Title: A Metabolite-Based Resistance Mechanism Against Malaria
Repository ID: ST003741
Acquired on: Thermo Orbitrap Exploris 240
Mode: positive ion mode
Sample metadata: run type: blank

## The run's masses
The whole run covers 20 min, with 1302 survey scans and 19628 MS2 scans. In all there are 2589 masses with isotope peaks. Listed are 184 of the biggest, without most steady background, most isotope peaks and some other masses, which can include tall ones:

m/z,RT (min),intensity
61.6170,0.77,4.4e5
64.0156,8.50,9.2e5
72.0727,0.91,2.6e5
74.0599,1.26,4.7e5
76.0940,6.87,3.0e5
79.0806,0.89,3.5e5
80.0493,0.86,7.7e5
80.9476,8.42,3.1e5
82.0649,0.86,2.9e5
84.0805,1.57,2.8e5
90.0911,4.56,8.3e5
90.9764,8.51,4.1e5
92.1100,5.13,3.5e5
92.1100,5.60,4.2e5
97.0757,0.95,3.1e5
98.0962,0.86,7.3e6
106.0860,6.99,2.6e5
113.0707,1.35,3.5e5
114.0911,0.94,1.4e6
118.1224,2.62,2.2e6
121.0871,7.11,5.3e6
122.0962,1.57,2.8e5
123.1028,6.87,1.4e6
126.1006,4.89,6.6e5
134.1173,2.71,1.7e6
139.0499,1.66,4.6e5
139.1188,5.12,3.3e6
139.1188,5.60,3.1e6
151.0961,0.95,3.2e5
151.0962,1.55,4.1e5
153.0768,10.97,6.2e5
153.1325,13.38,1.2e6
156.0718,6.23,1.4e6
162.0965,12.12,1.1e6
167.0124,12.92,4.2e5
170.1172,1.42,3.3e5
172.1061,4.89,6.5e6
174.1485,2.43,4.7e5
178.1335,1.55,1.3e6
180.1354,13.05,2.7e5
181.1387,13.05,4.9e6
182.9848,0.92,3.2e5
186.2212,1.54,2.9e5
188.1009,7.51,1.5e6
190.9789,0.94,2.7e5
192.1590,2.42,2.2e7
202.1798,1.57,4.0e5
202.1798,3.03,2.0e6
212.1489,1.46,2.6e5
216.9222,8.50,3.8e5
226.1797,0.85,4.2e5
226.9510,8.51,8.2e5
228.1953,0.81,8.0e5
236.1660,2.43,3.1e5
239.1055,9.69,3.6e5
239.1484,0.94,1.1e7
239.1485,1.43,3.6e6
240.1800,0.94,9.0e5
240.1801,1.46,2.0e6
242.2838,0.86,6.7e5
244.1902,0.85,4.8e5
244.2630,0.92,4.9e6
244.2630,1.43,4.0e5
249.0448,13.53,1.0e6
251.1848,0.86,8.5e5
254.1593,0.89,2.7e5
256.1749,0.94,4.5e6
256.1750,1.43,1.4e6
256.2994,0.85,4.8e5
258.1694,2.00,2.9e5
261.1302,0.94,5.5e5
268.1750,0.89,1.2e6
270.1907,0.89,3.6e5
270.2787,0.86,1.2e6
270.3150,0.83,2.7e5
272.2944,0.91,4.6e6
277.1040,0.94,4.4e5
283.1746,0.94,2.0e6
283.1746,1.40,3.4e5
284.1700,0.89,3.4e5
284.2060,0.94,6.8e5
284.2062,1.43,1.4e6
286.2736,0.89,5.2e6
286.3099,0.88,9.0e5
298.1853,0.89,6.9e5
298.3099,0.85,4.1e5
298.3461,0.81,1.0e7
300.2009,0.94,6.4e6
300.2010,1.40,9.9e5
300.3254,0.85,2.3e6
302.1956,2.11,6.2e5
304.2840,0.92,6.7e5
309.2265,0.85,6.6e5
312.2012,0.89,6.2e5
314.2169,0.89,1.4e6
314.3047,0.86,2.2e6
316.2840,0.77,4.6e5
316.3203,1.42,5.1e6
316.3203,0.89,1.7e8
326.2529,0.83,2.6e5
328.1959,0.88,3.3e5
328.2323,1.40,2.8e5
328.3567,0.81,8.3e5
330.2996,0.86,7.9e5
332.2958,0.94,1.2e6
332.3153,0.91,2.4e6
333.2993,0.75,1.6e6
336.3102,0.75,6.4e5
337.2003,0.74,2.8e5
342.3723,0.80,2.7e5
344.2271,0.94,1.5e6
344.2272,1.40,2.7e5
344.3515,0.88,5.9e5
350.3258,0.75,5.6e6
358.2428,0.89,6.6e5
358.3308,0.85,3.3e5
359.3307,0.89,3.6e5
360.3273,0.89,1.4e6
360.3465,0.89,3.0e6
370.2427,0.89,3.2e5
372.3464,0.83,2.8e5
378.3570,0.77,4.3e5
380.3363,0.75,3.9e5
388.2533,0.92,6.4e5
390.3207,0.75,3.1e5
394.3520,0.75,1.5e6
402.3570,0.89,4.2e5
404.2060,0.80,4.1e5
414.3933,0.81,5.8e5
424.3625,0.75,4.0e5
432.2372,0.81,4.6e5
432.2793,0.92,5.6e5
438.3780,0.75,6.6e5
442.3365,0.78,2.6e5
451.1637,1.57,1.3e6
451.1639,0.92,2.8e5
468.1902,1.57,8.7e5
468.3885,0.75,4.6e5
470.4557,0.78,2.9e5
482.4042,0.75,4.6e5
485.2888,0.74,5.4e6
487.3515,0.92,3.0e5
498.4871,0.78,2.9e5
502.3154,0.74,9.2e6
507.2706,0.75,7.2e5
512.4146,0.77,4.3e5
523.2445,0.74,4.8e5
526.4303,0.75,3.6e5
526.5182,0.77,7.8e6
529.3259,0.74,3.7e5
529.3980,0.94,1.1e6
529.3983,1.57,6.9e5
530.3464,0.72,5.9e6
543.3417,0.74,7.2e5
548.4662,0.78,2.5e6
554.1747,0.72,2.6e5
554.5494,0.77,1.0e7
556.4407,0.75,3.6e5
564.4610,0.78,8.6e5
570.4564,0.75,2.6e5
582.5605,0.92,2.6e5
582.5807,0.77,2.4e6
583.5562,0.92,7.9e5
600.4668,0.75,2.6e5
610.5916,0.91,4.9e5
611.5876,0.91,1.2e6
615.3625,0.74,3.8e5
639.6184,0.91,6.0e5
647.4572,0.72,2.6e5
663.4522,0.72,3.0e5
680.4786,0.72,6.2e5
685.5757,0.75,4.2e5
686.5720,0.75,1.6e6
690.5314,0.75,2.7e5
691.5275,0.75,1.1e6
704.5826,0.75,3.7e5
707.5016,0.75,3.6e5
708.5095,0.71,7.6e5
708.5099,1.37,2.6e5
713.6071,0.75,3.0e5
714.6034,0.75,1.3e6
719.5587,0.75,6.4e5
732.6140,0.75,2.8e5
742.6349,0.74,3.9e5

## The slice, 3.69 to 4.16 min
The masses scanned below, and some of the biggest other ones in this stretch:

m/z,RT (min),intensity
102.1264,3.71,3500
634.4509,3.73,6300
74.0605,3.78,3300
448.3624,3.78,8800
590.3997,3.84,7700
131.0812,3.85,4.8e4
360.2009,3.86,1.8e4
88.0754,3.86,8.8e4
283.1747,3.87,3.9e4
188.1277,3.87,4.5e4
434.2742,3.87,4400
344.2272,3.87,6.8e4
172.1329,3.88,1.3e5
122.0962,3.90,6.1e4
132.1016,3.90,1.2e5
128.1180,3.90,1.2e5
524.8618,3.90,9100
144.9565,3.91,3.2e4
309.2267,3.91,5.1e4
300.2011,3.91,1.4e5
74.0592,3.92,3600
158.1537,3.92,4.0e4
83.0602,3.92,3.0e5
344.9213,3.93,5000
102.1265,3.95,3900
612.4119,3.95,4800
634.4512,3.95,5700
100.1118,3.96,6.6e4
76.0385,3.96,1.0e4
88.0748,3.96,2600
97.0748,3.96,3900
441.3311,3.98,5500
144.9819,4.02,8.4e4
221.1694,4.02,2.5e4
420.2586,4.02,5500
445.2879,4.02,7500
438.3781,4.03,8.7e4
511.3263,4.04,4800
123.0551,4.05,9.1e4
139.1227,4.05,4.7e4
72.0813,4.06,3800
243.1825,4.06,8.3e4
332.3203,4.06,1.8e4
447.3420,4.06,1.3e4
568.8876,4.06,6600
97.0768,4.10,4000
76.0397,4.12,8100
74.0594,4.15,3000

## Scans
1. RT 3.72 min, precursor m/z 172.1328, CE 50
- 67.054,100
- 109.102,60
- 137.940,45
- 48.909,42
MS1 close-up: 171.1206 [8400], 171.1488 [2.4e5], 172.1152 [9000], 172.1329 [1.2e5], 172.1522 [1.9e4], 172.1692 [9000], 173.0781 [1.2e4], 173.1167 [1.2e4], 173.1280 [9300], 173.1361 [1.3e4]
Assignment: The ion is C9H18NO2+.
Peak assignments:
67.054 C5H7+
109.102 C8H13+ (loss of CH5NO2)

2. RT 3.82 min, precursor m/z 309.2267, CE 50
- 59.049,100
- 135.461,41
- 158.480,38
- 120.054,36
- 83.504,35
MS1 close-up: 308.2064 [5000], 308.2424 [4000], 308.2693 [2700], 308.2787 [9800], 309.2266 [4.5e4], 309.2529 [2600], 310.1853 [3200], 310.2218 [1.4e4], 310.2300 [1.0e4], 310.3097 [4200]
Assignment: Tentative composition C15H33O6+. A better scan would help confirm this. Some main peaks are unassigned, so the spectrum may be mixed.

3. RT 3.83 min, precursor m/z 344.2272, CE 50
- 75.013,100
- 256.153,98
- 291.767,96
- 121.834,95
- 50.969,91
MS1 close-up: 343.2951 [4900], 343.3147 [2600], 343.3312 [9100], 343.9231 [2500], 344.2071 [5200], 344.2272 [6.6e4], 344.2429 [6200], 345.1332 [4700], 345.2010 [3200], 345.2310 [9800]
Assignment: Tentative composition C14H34NO8+. A better scan would help confirm this. Some main peaks are unassigned, so the spectrum may be mixed.

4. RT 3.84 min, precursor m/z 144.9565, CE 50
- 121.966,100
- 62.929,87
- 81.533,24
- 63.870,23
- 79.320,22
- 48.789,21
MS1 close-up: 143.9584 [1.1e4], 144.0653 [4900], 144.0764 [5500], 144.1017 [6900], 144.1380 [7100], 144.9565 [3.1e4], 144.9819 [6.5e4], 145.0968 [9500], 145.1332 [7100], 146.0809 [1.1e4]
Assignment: Likely inorganic or metal-containing ion. A better scan would help confirm this. The spectrum may be mixed.

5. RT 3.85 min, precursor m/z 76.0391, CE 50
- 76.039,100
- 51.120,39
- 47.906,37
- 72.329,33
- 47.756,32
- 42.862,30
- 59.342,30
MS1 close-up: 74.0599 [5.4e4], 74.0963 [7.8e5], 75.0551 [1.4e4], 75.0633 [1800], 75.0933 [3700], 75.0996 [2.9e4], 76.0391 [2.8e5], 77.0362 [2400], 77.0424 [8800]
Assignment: The ion is C2H6NO2+. A better scan would help confirm this. Some main peaks are unassigned, so the spectrum may be mixed.

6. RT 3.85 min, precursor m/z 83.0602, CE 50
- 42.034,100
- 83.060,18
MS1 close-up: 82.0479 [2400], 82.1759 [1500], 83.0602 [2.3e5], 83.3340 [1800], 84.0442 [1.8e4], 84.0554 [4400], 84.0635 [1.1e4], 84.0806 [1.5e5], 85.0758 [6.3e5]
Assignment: The ion is C4H7N2+. A better scan would help confirm this.
Peak assignments:
42.034 C2H4N+ (loss of C2H3N)
83.060 C4H7N2+ precursor

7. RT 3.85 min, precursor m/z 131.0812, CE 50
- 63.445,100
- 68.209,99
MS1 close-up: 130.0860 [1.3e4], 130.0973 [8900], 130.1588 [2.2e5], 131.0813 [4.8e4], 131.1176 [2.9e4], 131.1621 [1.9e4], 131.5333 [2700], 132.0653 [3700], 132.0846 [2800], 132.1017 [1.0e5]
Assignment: Tentative composition C5H11N2O2+. A better scan would help confirm this. The spectrum may be mixed.

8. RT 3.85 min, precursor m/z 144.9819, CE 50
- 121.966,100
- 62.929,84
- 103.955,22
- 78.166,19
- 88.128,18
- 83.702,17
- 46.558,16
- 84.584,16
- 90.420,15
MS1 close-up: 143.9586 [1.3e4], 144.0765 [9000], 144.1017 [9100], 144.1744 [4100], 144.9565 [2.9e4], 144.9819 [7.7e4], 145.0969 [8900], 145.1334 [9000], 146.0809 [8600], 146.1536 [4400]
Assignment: Likely inorganic or metal-containing ion. A better scan would help confirm this.

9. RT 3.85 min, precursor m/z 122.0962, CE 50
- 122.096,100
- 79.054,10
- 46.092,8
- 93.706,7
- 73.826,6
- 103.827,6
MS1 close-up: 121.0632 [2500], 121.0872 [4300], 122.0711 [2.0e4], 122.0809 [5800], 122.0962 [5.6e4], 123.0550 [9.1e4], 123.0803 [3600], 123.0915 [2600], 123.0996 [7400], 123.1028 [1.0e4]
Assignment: Tentative composition C8H12N+. This ion alone may not settle the call.

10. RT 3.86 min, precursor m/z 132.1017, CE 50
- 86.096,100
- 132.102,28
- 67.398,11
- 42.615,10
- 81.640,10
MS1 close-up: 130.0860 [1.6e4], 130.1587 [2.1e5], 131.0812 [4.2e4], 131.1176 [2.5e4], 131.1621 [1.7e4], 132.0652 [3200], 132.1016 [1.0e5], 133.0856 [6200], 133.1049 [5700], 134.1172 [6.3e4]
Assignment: C6H14NO2+; most likely C6H13NO2 as [M+H]+. No structure assigned. Class: Carboxylic acids and derivatives. A better scan would help confirm this.
Peak assignments:
86.096 C5H12N+ (loss of CH2O2)
132.102 C6H14NO2+ precursor
Chance of each structure for C6H13NO2 [M+H]+:
Leucine, CC(C)CC(N)C(=O)O: 33%
Isoleucine, CCC(C)C(N)C(=O)O: 7%
Norleucine, CCCCC(N)C(=O)O: 3%
none of these: 57%

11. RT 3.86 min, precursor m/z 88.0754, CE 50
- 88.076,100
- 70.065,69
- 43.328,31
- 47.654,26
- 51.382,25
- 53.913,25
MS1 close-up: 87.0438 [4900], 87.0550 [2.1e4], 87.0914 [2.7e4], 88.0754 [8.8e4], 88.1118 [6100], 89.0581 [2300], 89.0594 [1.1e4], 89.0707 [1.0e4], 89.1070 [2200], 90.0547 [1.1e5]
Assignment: The ion is C4H10NO+. A better scan would help confirm this.

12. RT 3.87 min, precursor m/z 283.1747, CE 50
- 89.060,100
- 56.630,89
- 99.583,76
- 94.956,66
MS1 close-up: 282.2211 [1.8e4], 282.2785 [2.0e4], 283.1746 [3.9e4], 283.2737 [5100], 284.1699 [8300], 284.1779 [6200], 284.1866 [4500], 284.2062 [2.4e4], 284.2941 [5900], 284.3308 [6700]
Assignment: Tentative composition C12H27O7+. A better scan would help confirm this. Some main peaks are unassigned, so the spectrum may be mixed.

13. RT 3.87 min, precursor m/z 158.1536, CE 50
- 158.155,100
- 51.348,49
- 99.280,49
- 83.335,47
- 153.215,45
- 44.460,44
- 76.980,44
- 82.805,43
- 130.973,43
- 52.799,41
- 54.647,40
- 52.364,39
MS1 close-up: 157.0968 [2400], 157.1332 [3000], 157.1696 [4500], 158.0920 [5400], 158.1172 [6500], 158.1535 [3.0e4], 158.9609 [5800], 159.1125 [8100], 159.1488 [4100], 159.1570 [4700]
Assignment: The ion is C9H20NO+. A better scan would help confirm this. Some main peaks are unassigned, so the spectrum may be mixed.

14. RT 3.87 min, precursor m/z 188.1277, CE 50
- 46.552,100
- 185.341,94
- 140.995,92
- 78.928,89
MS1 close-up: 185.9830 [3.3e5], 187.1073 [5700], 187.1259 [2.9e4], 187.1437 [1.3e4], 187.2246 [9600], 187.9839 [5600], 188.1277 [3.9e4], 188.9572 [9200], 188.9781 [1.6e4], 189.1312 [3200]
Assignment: Tentative composition C9H18NO3+. A better scan would help confirm this. Some main peaks are unassigned, so the spectrum may be mixed.

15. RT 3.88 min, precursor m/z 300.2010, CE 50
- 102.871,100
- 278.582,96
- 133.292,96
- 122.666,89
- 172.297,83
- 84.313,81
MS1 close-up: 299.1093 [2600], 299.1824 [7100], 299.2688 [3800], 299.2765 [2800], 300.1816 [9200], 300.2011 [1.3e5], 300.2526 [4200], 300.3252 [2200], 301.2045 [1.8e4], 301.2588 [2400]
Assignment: Tentative composition C12H30NO7+. A better scan would help confirm this. Some main peaks are unassigned, so the spectrum may be mixed.

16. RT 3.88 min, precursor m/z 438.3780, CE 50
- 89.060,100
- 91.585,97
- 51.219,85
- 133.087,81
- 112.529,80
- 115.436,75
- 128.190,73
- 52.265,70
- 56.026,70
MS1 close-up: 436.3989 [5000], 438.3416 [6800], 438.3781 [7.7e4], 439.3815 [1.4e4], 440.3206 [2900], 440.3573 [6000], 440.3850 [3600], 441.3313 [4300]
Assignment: Tentative composition C23H52NO6+. A better scan would help confirm this. Some main peaks are unassigned, so the spectrum may be mixed.

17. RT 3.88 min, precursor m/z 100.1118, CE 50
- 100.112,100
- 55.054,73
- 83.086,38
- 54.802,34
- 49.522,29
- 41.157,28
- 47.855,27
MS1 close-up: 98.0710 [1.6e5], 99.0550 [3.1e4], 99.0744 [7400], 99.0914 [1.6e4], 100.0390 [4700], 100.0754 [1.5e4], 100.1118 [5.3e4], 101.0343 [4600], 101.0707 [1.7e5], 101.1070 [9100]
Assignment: The ion is C6H14N+.

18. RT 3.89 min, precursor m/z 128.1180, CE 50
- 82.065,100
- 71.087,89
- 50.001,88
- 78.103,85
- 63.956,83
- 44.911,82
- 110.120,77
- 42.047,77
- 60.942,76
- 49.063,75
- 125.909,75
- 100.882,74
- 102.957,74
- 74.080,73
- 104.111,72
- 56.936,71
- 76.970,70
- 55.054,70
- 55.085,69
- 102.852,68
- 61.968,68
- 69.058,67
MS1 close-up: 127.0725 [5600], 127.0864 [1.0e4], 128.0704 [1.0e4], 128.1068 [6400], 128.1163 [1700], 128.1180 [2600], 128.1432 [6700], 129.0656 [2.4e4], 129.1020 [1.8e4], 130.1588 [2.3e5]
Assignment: The ion is C6H14N3+. A better scan would help confirm this. Some main peaks are unassigned, so the spectrum may be mixed. The spectrum may be mixed.

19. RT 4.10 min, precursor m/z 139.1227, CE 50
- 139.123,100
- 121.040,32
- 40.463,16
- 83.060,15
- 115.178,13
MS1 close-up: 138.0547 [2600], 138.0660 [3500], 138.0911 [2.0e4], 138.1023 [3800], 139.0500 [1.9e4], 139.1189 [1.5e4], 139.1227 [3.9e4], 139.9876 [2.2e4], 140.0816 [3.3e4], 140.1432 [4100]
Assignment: The ion is C8H15N2+. A better scan would help confirm this. The spectrum may be mixed.

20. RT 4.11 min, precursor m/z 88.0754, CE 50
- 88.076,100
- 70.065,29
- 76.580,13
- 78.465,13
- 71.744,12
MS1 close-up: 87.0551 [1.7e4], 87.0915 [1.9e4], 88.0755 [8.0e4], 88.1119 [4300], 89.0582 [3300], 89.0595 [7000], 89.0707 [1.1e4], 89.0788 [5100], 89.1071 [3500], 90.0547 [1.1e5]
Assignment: The ion is C4H10NO+. A better scan would help confirm this.

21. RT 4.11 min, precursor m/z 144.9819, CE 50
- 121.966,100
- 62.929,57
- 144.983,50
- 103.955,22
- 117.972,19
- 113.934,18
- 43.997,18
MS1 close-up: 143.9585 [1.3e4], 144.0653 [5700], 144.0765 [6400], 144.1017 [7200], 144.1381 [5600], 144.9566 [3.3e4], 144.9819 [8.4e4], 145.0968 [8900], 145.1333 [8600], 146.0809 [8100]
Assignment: Likely inorganic or metal-containing ion.

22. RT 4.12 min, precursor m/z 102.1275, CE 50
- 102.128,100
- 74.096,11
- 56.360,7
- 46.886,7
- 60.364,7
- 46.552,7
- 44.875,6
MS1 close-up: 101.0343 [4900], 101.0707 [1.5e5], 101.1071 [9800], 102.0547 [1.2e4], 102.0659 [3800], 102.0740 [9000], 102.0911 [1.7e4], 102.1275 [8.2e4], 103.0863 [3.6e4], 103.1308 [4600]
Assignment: The ion is C6H16N+. A better scan would help confirm this.

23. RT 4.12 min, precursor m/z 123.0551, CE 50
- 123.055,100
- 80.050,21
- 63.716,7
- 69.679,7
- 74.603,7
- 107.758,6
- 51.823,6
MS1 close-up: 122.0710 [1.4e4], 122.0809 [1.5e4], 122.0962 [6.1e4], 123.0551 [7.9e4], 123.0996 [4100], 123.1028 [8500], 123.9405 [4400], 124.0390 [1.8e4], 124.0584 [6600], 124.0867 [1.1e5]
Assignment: The ion is C6H7N2O+. A better scan would help confirm this.

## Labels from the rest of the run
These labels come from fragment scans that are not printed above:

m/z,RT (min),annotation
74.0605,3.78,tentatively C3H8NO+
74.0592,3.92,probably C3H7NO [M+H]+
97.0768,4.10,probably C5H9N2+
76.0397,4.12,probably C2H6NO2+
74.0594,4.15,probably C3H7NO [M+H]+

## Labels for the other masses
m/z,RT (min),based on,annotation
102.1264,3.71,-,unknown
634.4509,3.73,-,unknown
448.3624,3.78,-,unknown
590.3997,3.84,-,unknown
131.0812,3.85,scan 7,tentatively C5H11N2O2+ (the spectrum may be mixed)
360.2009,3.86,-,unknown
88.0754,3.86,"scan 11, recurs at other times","probably C4H10NO+ (perhaps background, or a peak's tail)"
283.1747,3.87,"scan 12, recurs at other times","tentatively C12H27O7+ (the spectrum may be mixed) (perhaps background, or a peak's tail)"
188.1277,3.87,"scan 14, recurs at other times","tentatively C9H18NO3+ (the spectrum may be mixed) (perhaps background, or a peak's tail)"
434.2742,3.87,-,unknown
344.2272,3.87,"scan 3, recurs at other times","tentatively C14H34NO8+ (the spectrum may be mixed) (perhaps background, or a peak's tail)"
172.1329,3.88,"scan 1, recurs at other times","C9H18NO2+ (perhaps background, or a peak's tail)"
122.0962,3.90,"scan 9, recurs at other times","tentatively C8H12N+ (perhaps background, or a peak's tail)"
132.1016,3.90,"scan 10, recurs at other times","probably C6H13NO2 [M+H]+ (perhaps background, or a peak's tail)"
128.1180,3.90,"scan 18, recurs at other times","probably C6H14N3+ (the spectrum may be mixed) (perhaps background, or a peak's tail)"
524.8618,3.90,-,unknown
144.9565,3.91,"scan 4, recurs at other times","probably an inorganic or metal-containing ion (perhaps background, or a peak's tail)"
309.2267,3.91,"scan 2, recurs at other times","tentatively C15H33O6+ (the spectrum may be mixed) (perhaps background, or a peak's tail)"
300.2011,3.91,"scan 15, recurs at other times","tentatively C12H30NO7+ (the spectrum may be mixed) (perhaps background, or a peak's tail)"
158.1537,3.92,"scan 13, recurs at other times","probably C9H20NO+ (the spectrum may be mixed) (perhaps background, or a peak's tail)"
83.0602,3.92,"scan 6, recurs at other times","probably C4H7N2+ (perhaps background, or a peak's tail)"
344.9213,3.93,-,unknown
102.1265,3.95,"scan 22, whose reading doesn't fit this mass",unknown
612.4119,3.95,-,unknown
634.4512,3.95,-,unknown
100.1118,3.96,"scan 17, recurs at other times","probably C6H14N+ (perhaps background, or a peak's tail)"
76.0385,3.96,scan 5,probably C2H6NO2+ (the spectrum may be mixed)
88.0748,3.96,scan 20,probably C4H10NO+
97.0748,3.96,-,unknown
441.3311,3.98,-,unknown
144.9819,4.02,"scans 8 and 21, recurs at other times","probably an inorganic or metal-containing ion (perhaps background, or a peak's tail)"
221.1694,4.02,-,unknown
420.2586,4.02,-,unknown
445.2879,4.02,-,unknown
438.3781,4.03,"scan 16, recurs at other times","tentatively C23H52NO6+ (the spectrum may be mixed) (perhaps background, or a peak's tail)"
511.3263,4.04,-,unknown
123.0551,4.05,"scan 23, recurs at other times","probably C6H7N2O+ (perhaps background, or a peak's tail)"
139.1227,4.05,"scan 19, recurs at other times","probably C8H15N2+ (the spectrum may be mixed) (perhaps background, or a peak's tail)"
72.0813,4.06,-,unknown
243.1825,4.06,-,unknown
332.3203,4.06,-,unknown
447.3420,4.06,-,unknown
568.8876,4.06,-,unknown